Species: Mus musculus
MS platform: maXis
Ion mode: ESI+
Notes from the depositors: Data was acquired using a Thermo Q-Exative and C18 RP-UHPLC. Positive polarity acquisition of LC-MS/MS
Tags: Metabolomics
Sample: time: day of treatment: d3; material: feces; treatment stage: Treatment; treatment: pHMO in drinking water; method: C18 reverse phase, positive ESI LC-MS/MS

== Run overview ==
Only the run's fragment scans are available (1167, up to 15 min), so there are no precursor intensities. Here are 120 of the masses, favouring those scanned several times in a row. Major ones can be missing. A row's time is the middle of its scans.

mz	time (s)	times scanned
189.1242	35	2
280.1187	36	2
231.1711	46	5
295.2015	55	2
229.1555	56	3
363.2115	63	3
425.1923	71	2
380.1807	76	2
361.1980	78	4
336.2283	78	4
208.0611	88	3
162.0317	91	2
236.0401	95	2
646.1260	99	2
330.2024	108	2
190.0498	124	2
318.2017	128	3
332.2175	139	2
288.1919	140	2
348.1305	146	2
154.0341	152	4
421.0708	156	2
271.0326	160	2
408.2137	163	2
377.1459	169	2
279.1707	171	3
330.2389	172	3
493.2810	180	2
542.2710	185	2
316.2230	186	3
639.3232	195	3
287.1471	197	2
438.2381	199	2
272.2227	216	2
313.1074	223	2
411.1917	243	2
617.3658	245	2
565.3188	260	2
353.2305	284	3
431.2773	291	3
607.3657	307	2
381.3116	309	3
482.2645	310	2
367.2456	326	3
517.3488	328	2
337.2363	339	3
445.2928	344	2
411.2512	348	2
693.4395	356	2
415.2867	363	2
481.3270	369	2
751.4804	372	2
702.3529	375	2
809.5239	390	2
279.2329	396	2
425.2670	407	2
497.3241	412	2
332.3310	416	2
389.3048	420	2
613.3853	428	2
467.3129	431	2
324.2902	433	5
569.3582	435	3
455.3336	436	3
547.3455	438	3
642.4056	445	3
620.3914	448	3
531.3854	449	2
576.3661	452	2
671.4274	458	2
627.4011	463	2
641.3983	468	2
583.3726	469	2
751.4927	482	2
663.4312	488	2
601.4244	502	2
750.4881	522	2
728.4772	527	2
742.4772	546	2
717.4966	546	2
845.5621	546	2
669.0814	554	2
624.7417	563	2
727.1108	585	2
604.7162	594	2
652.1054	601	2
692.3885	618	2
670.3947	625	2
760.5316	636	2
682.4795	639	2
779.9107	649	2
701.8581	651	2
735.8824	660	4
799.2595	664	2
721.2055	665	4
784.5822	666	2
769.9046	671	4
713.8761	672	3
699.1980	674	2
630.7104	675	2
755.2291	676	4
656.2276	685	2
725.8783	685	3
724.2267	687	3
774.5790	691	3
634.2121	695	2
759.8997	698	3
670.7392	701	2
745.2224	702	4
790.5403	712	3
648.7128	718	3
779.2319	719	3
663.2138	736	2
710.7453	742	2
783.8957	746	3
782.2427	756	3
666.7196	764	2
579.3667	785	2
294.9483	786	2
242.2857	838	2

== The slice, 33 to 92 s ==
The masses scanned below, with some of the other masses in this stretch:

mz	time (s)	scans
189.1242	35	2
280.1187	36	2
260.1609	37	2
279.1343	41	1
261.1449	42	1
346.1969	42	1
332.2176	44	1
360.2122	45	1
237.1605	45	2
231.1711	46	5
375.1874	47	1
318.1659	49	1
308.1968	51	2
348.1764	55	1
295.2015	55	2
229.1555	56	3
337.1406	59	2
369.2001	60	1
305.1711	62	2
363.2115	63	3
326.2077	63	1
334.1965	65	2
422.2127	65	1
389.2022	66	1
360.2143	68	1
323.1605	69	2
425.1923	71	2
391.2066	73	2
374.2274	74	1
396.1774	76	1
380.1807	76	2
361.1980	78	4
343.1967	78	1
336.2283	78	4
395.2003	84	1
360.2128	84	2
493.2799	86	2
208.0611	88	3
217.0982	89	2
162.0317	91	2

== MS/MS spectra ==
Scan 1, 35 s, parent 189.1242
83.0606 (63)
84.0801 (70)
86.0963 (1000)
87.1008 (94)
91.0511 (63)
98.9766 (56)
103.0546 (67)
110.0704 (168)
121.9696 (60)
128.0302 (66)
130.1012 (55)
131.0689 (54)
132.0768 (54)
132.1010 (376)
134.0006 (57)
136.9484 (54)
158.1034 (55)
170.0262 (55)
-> Ion C8H17N2O3+, likely [M+H]+ of C8H16N2O3; structure open.
Peaks: 83.0606: C4H7N2+ | 84.0801: C5H10N+ | 86.0963: C5H12N+ | 91.0511: C2H7N2O2+ (C6H10O lost) | 132.1010: C6H14NO2+ (C2H3NO lost)
Ranked candidates for C8H16N2O3 [M+H]+: Gly-Leu, CC(C)CC(NC(=O)CN)C(=O)O (0.28) | Gly-Ile, CCC(C)C(NC(=O)CN)C(=O)O (0.04) | H-Gly-NLE-OH, CCCCC(NC(=O)CN)C(=O)O (0.03) | none of these (0.65)

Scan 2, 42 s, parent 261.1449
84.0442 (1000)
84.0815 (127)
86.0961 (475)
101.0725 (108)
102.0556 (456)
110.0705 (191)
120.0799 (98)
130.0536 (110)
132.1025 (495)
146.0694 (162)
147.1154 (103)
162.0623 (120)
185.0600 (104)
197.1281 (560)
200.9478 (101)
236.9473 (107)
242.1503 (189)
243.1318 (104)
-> Best ion formula, uncertain: C11H21N2O5+. Likely class: Carboxylic acids and derivatives.
Peaks: 84.0442: C4H6NO+ | 84.0815: C5H10N+ | 86.0961: C5H12N+ | 101.0725: C4H9N2O+ | 102.0556: C4H8NO2+ | 120.0799: C8H10N+ | 132.1025: C6H14NO2+ | 197.1281: C10H17N2O2+ (CH2O2 + H2O lost)
Ranked candidates for C11H20N2O5 [M+H]+: Glu-Leu, CC(C)CC(NC(=O)C(N)CCC(=O)O)C(=O)O (0.15) | glutamylisoleucine, CCC(C)C(NC(=O)C(N)CCC(=O)O)C(=O)O (0.05) | none of these (0.80)

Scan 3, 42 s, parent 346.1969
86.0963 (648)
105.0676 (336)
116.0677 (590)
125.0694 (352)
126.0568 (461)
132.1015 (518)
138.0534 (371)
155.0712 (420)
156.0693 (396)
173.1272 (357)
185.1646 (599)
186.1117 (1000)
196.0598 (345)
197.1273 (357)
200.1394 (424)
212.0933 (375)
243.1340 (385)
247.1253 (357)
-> Precursor loses C6H10O4 to 200.1394. By mass alone: 86.0963 C5H12N+.

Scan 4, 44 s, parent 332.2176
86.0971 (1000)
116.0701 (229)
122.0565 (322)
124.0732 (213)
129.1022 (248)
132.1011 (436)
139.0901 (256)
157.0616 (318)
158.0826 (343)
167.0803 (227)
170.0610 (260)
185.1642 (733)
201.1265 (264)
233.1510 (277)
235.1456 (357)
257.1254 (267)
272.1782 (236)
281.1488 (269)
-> Best ion formula, uncertain: C15H30N3O5+. This scan alone may not settle the call.
Peaks: 86.0971: C5H12N+ | 116.0701: C5H10NO2+ | 129.1022: C6H13N2O+ | 132.1011: C6H14NO2+ | 157.0616: C6H9N2O3+ | 158.0826: C7H12NO3+ | 167.0803: C8H11N2O2+ | 170.0610: C11H8NO+ | 185.1642: C10H21N2O+ | 201.1265: C14H17O+ | 233.1510: C10H21N2O4+ (C5H9NO lost) | 235.1456: C13H19N2O2+
Ranked candidates for C15H29N3O5 [M+H]+: Marimastat, CNC(=O)C(NC(=O)C(CC(C)C)C(O)C(=O)NO)C(C)(C)C (0.05) | Leu-Val-Thr, CC(C)CC(N)C(=O)NC(C(=O)NC(C(=O)O)C(C)O)C(C)C (0.05) | Ile-Ser-Ile, CCC(C)C(N)C(=O)NC(CO)C(=O)NC(C(=O)O)C(C)CC (0.03) | none of these (0.87)

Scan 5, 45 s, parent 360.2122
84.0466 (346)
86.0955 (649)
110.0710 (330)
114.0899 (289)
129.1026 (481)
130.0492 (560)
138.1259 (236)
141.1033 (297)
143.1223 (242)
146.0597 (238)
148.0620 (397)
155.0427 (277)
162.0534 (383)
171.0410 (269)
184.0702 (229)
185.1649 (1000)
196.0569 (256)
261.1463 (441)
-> Best ion formula, uncertain: C16H30N3O6+. This scan alone may not settle the call.
Peaks: 86.0955: C5H12N+ | 110.0710: C5H8N3+ | 129.1026: C6H13N2O+ | 130.0492: C5H8NO3+ | 141.1033: C7H13N2O+ | 146.0597: C9H8NO+ | 148.0620: C5H10NO4+ | 171.0410: C6H7N2O4+ | 184.0702: C7H10N3O3+ | 185.1649: C10H21N2O+ | 196.0569: C4H10N3O6+ | 261.1463: C11H21N2O5+ (C5H9NO lost)
Ranked candidates for C16H29N3O6 [M+H]+: Leu-Val-Glu, CC(C)CC(N)C(=O)NC(C(=O)NC(CCC(=O)O)C(=O)O)C(C)C (0.09) | Ile-Val-Glu, CCC(C)C(N)C(=O)NC(C(=O)NC(CCC(=O)O)C(=O)O)C(C)C (0.07) | Val-Leu-Glu, CC(C)CC(NC(=O)C(N)C(C)C)C(=O)NC(CCC(=O)O)C(=O)O (0.06) | Val-Ile-Glu, CCC(C)C(NC(=O)C(N)C(C)C)C(=O)NC(CCC(=O)O)C(=O)O (0.04) | none of these (0.74)

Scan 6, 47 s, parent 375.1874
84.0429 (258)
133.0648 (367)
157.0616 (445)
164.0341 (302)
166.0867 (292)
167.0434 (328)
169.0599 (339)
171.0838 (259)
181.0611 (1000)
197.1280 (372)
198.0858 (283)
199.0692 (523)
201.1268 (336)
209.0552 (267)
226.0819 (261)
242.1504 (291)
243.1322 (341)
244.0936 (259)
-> Ion C15H27N4O7+, likely [M+H]+ of C15H26N4O7; structure open. This scan alone may not settle the call.
Peaks: 133.0648: C9H9O+ | 157.0616: C6H9N2O3+ | 164.0341: C8H6NO3+ | 166.0867: C9H12NO2+ | 169.0599: C7H9N2O3+ | 181.0611: C8H9N2O3+ | 197.1280: C10H17N2O2+ | 198.0858: C8H12N3O3+ | 226.0819: C9H12N3O4+ | 242.1504: C11H20N3O3+ | 244.0936: C9H14N3O5+
Ranked candidates for C15H26N4O7 [M+H]+: Glu-Asn-Leu, CC(C)CC(NC(=O)C(CC(N)=O)NC(=O)C(N)CCC(=O)O)C(=O)O (0.06) | Asn-Glu-Ile, CCC(C)C(NC(=O)C(CCC(=O)O)NC(=O)C(N)CC(N)=O)C(=O)O (0.06) | none of these (0.88)

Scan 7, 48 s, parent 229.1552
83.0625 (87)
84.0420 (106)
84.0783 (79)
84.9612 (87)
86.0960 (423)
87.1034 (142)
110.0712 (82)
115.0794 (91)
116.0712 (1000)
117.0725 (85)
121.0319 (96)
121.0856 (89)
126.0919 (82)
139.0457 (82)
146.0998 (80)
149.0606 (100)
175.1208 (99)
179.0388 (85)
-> Composition C11H21N2O3+; not identified further. Likely class: Carboxylic acids and derivatives.
Peaks: 86.0960: C5H12N+ | 116.0712: C5H10NO2+ | 121.0856: C5H13O3+ | 126.0919: C7H12NO+

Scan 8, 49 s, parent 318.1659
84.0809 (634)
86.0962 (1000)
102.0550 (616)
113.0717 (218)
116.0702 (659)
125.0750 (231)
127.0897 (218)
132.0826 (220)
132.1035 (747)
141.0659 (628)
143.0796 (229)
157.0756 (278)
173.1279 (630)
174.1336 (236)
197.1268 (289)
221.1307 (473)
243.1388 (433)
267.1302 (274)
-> By mass alone: 132.1035 C6H14NO2+, 116.0702 C5H10NO2+, 113.0717 C5H9N2O+, 102.0550 C4H8NO2+, 86.0962 C5H12N+, 84.0809 C5H10N+. Ranked ion formulas (unconfirmed): C13H24N3O6+, score 0.20.

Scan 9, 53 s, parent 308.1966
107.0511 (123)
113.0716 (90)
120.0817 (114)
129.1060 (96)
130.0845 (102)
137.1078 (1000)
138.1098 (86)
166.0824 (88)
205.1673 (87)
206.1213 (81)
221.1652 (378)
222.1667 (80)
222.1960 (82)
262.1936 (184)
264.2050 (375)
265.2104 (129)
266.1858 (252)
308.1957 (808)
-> Ion C16H26N3O3+, likely [M+H]+ of C16H25N3O3; structure open. This scan alone may not settle the call.
Peaks: 113.0716: C5H9N2O+ | 120.0817: C8H10N+ | 137.1078: C8H13N2+ | 221.1652: C13H21N2O+ (C3H5NO2 lost) | 222.1960: C13H24N3+ (C3H2O3 lost) | 262.1936: C15H24N3O+ (CH2O2 lost) | 264.2050: C15H26N3O+ (CO2 lost) | 266.1858: C14H24N3O2+ (C2H2O lost) | 308.1957: C16H26N3O3+ precursor

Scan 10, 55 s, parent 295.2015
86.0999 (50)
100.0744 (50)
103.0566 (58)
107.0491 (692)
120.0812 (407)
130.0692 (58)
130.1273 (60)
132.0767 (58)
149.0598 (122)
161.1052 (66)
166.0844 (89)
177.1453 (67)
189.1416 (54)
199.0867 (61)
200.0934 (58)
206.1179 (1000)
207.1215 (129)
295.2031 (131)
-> Best ion formula, uncertain: C16H27N2O3+.
Peaks: 100.0744: C5H10NO+ | 107.0491: C7H7O+ | 120.0812: C8H10N+ | 149.0598: C9H9O2+ | 206.1179: C12H16NO2+ (C4H11NO lost) | 295.2031: C16H27N2O3+ precursor

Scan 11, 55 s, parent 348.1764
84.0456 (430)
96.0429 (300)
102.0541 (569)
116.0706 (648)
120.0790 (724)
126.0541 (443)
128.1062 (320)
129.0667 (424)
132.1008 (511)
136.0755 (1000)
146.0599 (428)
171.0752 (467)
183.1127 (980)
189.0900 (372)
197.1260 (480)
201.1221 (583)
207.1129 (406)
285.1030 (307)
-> By mass alone: 116.0706 C5H10NO2+, 102.0541 C4H8NO2+, 84.0456 C4H6NO+. Ranked ion formulas (unconfirmed): C14H26N3O7+, score 0.13.

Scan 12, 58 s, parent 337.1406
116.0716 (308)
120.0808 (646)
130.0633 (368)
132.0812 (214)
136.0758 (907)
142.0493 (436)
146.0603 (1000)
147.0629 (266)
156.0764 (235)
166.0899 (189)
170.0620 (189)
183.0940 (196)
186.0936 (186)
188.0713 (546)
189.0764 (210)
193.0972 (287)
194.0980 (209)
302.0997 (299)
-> Composition C16H21N2O6+; not identified further. This scan alone may not settle the call.
Peaks: 116.0716: C5H10NO2+ | 120.0808: C8H10N+ | 132.0812: C9H10N+ | 136.0758: C8H10NO+ | 142.0493: C6H8NO3+ | 146.0603: C9H8NO+ | 188.0713: C11H10NO2+ | 193.0972: C10H13N2O2+ | 194.0980: C14H12N+

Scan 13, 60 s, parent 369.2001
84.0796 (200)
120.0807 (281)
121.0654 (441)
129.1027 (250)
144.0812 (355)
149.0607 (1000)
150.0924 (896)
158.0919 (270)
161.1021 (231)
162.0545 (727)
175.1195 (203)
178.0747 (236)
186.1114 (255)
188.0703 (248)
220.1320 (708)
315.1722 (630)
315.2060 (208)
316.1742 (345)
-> By mass alone: 144.0812 C10H10N+, 84.0796 C5H10N+.

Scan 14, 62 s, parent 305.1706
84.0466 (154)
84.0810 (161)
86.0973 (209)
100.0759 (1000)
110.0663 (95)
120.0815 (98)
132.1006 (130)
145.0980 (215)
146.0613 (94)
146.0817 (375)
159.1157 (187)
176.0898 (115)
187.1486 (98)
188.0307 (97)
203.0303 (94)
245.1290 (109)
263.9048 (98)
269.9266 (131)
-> Ion C13H25N2O6+, likely [M+H]+ of C13H24N2O6; structure open. This scan alone may not settle the call.
Peaks: 84.0810: C5H10N+ | 86.0973: C5H12N+ | 100.0759: C5H10NO+ | 120.0815: C8H10N+ | 132.1006: C6H14NO2+ | 145.0980: C6H13N2O2+ | 146.0613: C9H8NO+ | 146.0817: C6H12NO3+ | 159.1157: C12H15+

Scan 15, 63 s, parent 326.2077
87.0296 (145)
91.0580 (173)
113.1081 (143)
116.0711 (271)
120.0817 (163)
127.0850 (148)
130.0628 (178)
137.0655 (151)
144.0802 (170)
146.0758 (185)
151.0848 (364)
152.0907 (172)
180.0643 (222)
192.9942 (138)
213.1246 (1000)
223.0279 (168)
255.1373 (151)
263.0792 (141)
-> By mass alone: 120.0817 C8H10N+, 116.0711 C5H10NO2+, 113.1081 C6H13N2+. Ranked ion formulas (unconfirmed): C16H28N3O4+, score 0.28.

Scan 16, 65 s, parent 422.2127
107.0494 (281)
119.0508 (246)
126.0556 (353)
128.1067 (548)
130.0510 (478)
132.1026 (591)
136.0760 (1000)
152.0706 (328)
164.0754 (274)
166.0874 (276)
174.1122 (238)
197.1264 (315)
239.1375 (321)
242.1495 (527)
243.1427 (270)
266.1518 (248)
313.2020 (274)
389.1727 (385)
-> Precursor loses C6H12O6 to 242.1495.

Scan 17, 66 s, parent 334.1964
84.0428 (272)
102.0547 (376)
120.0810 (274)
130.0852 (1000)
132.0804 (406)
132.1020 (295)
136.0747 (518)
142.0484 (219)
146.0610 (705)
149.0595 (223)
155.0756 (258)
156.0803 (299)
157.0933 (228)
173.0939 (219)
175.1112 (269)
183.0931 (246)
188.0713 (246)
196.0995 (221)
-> Best ion formula, uncertain: C14H28N3O6+. The call may need more than this one scan.
Peaks: 102.0547: C4H8NO2+ | 120.0810: C8H10N+ | 130.0852: C6H12NO2+ | 132.0804: C9H10N+ | 132.1020: C6H14NO2+ | 136.0747: C8H10NO+ | 146.0610: C9H8NO+ | 149.0595: C9H9O2+ | 156.0803: C11H10N+ | 173.0939: C7H13N2O3+ | 175.1112: C12H15O+ | 183.0931: C12H11N2+ | 188.0713: C11H10NO2+

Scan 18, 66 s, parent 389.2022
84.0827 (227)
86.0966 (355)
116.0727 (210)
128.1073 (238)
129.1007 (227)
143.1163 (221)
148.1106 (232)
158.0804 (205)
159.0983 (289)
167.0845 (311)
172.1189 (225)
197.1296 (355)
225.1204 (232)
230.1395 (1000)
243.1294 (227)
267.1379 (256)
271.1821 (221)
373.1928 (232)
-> By mass alone: 86.0966 C5H12N+.

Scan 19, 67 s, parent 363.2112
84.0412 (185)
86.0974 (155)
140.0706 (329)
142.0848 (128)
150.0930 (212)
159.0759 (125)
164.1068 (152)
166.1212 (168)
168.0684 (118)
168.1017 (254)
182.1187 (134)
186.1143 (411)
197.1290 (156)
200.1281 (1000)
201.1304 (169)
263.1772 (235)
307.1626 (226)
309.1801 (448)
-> Best ion formula, uncertain: C16H31N2O7+. This scan alone may not settle the call.
Peaks: 86.0974: C5H12N+ | 140.0706: C7H10NO2+ | 150.0930: C9H12NO+ | 159.0759: C6H11N2O3+ | 164.1068: C10H14NO+ | 168.1017: C9H14NO2+ | 182.1187: C10H16NO2+ | 186.1143: C9H16NO3+ | 197.1290: C10H17N2O2+ | 200.1281: C10H18NO3+ | 263.1772: C15H23N2O2+ | 309.1801: C16H25N2O4+ (3 H2O lost)

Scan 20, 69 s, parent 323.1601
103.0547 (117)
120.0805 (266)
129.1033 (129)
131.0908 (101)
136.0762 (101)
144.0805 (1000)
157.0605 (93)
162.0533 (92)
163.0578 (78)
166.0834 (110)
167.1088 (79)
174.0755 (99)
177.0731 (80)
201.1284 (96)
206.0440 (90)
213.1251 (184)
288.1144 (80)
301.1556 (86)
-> Best ion formula, uncertain: C16H23N2O5+. This scan alone may not settle the call.
Peaks: 103.0547: C8H7+ | 120.0805: C8H10N+ | 129.1033: C6H13N2O+ | 136.0762: C8H10NO+ | 144.0805: C10H10N+ | 157.0605: C6H9N2O3+ | 174.0755: C7H12NO4+ | 201.1284: C14H17O+ | 206.0440: C10H8NO4+ | 213.1251: C10H17N2O3+

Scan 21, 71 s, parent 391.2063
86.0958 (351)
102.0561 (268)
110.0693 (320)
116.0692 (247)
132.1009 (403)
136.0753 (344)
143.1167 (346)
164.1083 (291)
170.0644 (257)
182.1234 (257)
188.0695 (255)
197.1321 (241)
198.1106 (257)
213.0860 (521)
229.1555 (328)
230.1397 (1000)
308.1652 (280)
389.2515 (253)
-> Precursor loses C6H10O5 to 229.1555. By mass alone: 102.0561 C4H8NO2+, 86.0958 C5H12N+.

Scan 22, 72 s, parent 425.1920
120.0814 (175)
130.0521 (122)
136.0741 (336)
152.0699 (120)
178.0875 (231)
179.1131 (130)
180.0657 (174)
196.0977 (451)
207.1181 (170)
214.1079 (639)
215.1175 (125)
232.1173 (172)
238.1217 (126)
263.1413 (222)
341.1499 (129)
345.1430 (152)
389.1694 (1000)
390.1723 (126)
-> Best ion formula, uncertain: C20H29N2O8+. This scan alone may not settle the call.
Peaks: 120.0814: C8H10N+ | 152.0699: C8H10NO2+ | 178.0875: C10H12NO2+ | 180.0657: C9H10NO3+ | 196.0977: C10H14NO3+ | 207.1181: C16H15+ | 214.1079: C10H16NO4+ | 215.1175: C13H15N2O+ | 232.1173: C10H18NO5+ | 263.1413: C14H19N2O3+ | 341.1499: C19H21N2O4+ | 345.1430: C18H21N2O5+ | 389.1694: C20H25N2O6+ (2 H2O lost)

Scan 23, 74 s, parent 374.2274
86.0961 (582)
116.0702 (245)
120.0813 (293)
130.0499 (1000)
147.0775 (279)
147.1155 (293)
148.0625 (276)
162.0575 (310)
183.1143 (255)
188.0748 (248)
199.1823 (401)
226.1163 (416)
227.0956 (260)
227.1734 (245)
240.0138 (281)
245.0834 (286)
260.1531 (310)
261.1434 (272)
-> By mass alone: 120.0813 C8H10N+, 116.0702 C5H10NO2+, 86.0961 C5H12N+.

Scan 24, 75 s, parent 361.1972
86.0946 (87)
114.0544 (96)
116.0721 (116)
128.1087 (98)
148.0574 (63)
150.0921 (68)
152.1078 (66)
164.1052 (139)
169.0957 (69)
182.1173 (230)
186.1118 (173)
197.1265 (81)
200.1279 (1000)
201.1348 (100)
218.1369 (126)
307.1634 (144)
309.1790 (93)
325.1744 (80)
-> Composition C16H29N2O7+; not identified further.
Peaks: 114.0544: C5H8NO2+ | 116.0721: C5H10NO2+ | 150.0921: C9H12NO+ | 152.1078: C9H14NO+ | 182.1173: C10H16NO2+ | 186.1118: C9H16NO3+ | 200.1279: C10H18NO3+ | 325.1744: C16H25N2O5+ (2 H2O lost)

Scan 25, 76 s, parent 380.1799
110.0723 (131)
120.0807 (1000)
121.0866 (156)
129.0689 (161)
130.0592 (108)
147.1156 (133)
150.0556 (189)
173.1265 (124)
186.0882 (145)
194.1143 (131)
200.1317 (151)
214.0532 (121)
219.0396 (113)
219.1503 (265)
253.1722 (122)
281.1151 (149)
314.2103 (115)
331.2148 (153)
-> No annotation.

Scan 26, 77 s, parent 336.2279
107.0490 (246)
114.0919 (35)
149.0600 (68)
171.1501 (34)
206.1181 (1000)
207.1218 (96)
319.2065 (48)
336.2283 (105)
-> Ion C18H30N3O3+, likely [M+H]+ of C18H29N3O3; structure open. Likely class: Phenols.
Peaks: 107.0490: C7H7O+ | 149.0600: C9H9O2+ | 206.1181: C12H16NO2+ | 336.2283: C18H30N3O3+ precursor
Ranked candidates for C18H29N3O3 [M+H]+: CC(=O)NCCCCNCCCNC(=O)CCc1ccc(O)cc1 (in silico) (0.22) | none of these (0.78)

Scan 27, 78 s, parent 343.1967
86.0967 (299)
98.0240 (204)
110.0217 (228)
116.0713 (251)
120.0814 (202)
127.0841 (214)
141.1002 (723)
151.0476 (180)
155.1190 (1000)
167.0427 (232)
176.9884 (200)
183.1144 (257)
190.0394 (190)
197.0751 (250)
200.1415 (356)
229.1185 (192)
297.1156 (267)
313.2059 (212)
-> Best ion formula, uncertain: C15H27N4O5+. The call may need more than this one scan.
Peaks: 86.0967: C5H12N+ | 98.0240: C4H4NO2+ | 116.0713: C5H10NO2+ | 120.0814: C8H10N+ | 155.1190: C8H15N2O+ | 183.1144: C9H15N2O2+ | 229.1185: C10H17N2O4+

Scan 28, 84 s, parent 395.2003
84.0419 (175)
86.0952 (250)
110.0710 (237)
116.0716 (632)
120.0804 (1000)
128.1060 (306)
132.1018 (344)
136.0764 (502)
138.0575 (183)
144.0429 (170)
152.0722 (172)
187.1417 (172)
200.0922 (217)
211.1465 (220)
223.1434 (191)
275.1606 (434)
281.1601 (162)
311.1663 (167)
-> By mass alone: 116.0716 C5H10NO2+, 86.0952 C5H12N+.

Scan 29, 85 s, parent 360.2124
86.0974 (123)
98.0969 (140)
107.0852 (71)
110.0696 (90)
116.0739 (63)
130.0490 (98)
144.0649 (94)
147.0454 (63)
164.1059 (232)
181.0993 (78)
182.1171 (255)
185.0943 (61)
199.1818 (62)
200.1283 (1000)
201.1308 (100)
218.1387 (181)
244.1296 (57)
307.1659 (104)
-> Best ion formula, uncertain: C16H30N3O6+. The call may need more than this one scan.
Peaks: 86.0974: C5H12N+ | 98.0969: C6H12N+ | 107.0852: C8H11+ | 130.0490: C5H8NO3+ | 144.0649: C6H10NO3+ | 147.0454: C9H7O2+ | 164.1059: C10H14NO+ | 182.1171: C10H16NO2+ | 199.1818: C11H23N2O+ | 200.1283: C10H18NO3+ | 218.1387: C10H20NO4+ | 244.1296: C10H18N3O4+ | 307.1659: C16H23N2O4+ (2 H2O + NH3 lost)

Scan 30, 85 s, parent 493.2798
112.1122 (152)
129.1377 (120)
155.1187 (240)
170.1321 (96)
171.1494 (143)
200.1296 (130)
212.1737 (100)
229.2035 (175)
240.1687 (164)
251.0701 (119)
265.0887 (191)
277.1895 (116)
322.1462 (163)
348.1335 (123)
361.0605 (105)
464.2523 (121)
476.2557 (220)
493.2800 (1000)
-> Best ion formula, uncertain: C28H37N4O4+. The call may need more than this one scan.
Peaks: 112.1122: C7H14N+ | 129.1377: C7H17N2+ | 155.1187: C8H15N2O+ | 171.1494: C9H19N2O+ | 200.1296: C10H18NO3+ | 229.2035: C11H25N4O+ | 251.0701: C16H11O3+ | 322.1462: C20H20NO3+ | 348.1335: C20H18N3O3+ | 464.2523: C27H34N3O4+ (CH3N lost) | 476.2557: C28H34N3O4+ (NH3 lost) | 493.2800: C28H37N4O4+ precursor
Ranked candidates for C28H36N4O4 [M+H]+: O=C1C2c3cc(ccc3OC2c2ccc(O)cc2)C2CC(O)=NCCCN1CCCCNCCCN2 (0.26) | O=C1CC2NCCCNCCCCN(CCCN1)C(=O)C=Cc1ccc(O)c(c1)Oc1ccc2cc1 (0.06) | O=C1CC2NCCCNCCCCN(CCCN1)C(=O)C1c3c(cccc32)OC1c1ccc(O)cc1 (0.04) | none of these (0.64)

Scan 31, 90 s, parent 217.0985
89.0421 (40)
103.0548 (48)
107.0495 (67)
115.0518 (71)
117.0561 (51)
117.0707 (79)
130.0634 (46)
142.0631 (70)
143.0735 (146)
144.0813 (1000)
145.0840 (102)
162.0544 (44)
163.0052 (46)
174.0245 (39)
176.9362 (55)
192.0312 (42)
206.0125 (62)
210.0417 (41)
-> Ion C12H13N2O2+, likely [M+H]+ of C12H12N2O2; structure open. Likely class: Indoles and derivatives.
Peaks: 103.0548: C8H7+ | 107.0495: C7H7O+ | 115.0518: C4H7N2O2+ | 117.0707: C9H9+ | 144.0813: C10H10N+ (C2H3NO2 lost) | 162.0544: C9H8NO2+ (C3H5N lost)

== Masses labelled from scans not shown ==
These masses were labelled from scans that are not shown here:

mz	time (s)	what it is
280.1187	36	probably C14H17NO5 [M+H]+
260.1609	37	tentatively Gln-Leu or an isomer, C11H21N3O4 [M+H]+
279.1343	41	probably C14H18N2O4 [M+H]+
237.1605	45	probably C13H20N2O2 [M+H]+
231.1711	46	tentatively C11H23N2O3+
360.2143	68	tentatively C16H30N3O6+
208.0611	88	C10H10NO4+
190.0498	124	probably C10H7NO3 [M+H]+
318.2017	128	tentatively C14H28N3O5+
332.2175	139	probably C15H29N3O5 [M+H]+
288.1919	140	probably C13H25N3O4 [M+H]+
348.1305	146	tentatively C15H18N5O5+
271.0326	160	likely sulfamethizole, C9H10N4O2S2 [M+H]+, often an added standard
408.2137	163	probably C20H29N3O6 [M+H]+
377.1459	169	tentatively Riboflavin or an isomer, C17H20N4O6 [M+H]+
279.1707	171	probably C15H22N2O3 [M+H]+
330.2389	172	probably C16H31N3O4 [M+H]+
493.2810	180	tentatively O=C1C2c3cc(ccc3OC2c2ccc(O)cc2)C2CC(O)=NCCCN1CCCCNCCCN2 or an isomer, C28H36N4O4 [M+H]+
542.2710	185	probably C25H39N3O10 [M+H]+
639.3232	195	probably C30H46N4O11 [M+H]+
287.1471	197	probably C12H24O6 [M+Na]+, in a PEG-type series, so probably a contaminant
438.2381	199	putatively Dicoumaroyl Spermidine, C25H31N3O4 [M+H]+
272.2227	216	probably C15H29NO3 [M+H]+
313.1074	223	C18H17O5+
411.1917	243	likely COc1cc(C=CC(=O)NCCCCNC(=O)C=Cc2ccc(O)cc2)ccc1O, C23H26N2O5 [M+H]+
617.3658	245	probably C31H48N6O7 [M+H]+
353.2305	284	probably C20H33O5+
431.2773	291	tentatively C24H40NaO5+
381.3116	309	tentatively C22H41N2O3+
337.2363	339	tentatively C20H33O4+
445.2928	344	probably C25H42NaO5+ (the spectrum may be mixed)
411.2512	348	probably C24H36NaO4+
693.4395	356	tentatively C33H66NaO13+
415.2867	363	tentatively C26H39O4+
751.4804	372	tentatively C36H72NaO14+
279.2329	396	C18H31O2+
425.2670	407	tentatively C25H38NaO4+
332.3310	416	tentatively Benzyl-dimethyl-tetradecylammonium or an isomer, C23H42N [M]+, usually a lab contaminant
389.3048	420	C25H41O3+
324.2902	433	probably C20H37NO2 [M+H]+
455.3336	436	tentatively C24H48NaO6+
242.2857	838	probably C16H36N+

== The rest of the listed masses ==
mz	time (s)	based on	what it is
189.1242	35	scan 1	probably C8H16N2O3 [M+H]+
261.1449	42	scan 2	tentatively C11H21N2O5+
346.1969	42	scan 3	no label
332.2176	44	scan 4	tentatively C15H30N3O5+
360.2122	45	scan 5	tentatively C16H30N3O6+
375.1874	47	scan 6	probably C15H26N4O7 [M+H]+
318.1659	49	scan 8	no label
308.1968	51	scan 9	probably C16H25N3O3 [M+H]+
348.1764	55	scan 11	no label
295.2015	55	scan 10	tentatively C16H27N2O3+
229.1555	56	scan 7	C11H21N2O3+
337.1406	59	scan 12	probably C16H21N2O6+
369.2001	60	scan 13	no label
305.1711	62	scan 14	probably C13H24N2O6 [M+H]+
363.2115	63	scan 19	tentatively C16H31N2O7+
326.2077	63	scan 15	no label
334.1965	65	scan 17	tentatively C14H28N3O6+
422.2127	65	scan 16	no label
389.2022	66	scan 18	no label
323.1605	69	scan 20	tentatively C16H23N2O5+
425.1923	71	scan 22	tentatively C20H29N2O8+
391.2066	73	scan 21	no label
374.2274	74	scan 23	no label
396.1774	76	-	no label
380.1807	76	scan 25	no label
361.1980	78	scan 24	C16H29N2O7+
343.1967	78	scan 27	tentatively C15H27N4O5+
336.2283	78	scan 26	probably C18H29N3O3 [M+H]+
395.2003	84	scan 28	no label
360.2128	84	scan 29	tentatively C16H30N3O6+
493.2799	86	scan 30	tentatively C28H37N4O4+
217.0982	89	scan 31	probably C12H12N2O2 [M+H]+
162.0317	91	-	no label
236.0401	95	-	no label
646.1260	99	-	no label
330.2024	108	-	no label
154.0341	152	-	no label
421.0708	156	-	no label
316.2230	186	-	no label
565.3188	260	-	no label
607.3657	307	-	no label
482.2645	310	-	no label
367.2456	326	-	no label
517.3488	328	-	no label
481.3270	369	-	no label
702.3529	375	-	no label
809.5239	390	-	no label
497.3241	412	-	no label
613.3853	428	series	likely a PEG-type polymer or detergent, in a series with steps of C2H4O
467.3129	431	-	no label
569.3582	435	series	likely a PEG-type polymer or detergent, in a series with steps of C2H4O
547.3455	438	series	likely a PEG-type polymer or detergent, in a series with steps of C2H4O
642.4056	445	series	likely a PEG-type polymer or detergent, in a series with steps of C2H4O
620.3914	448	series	likely a PEG-type polymer or detergent, in a series with steps of C2H4O
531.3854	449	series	likely a PEG-type polymer or detergent, in a series with steps of C2H4O
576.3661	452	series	likely a PEG-type polymer or detergent, in a series with steps of C2H4O
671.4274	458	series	likely a PEG-type polymer or detergent, in a series with steps of C2H4O
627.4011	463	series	likely a PEG-type polymer or detergent, in a series with steps of C2H4O
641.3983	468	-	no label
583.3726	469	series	likely a PEG-type polymer or detergent, in a series with steps of C2H4O
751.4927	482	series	likely a PEG-type polymer or detergent, in a series with steps of C2H4O
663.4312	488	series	likely a PEG-type polymer or detergent, in a series with steps of C2H4O
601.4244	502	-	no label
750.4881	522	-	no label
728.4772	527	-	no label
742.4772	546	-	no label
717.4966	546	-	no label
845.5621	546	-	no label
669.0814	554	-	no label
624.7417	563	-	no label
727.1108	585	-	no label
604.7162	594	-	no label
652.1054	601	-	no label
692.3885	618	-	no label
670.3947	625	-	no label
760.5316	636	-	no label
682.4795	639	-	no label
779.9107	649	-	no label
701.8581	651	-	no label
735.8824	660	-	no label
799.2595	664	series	likely a PEG-type polymer or detergent, in a series with steps of C2H4O
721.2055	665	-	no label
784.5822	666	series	likely a PEG-type polymer or detergent, in a series with steps of C2H4O
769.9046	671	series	likely a PEG-type polymer or detergent, in a series with steps of C2H4O
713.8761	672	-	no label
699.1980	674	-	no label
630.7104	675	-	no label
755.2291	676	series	likely a PEG-type polymer or detergent, in a series with steps of C2H4O
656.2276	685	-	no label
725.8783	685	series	likely a PEG-type polymer or detergent, in a series with steps of C2H4O
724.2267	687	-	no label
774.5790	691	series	likely a PEG-type polymer or detergent, in a series with steps of C2H4O
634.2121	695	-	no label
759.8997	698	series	likely a PEG-type polymer or detergent, in a series with steps of C2H4O
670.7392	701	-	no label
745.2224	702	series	likely a PEG-type polymer or detergent, in a series with steps of C2H4O
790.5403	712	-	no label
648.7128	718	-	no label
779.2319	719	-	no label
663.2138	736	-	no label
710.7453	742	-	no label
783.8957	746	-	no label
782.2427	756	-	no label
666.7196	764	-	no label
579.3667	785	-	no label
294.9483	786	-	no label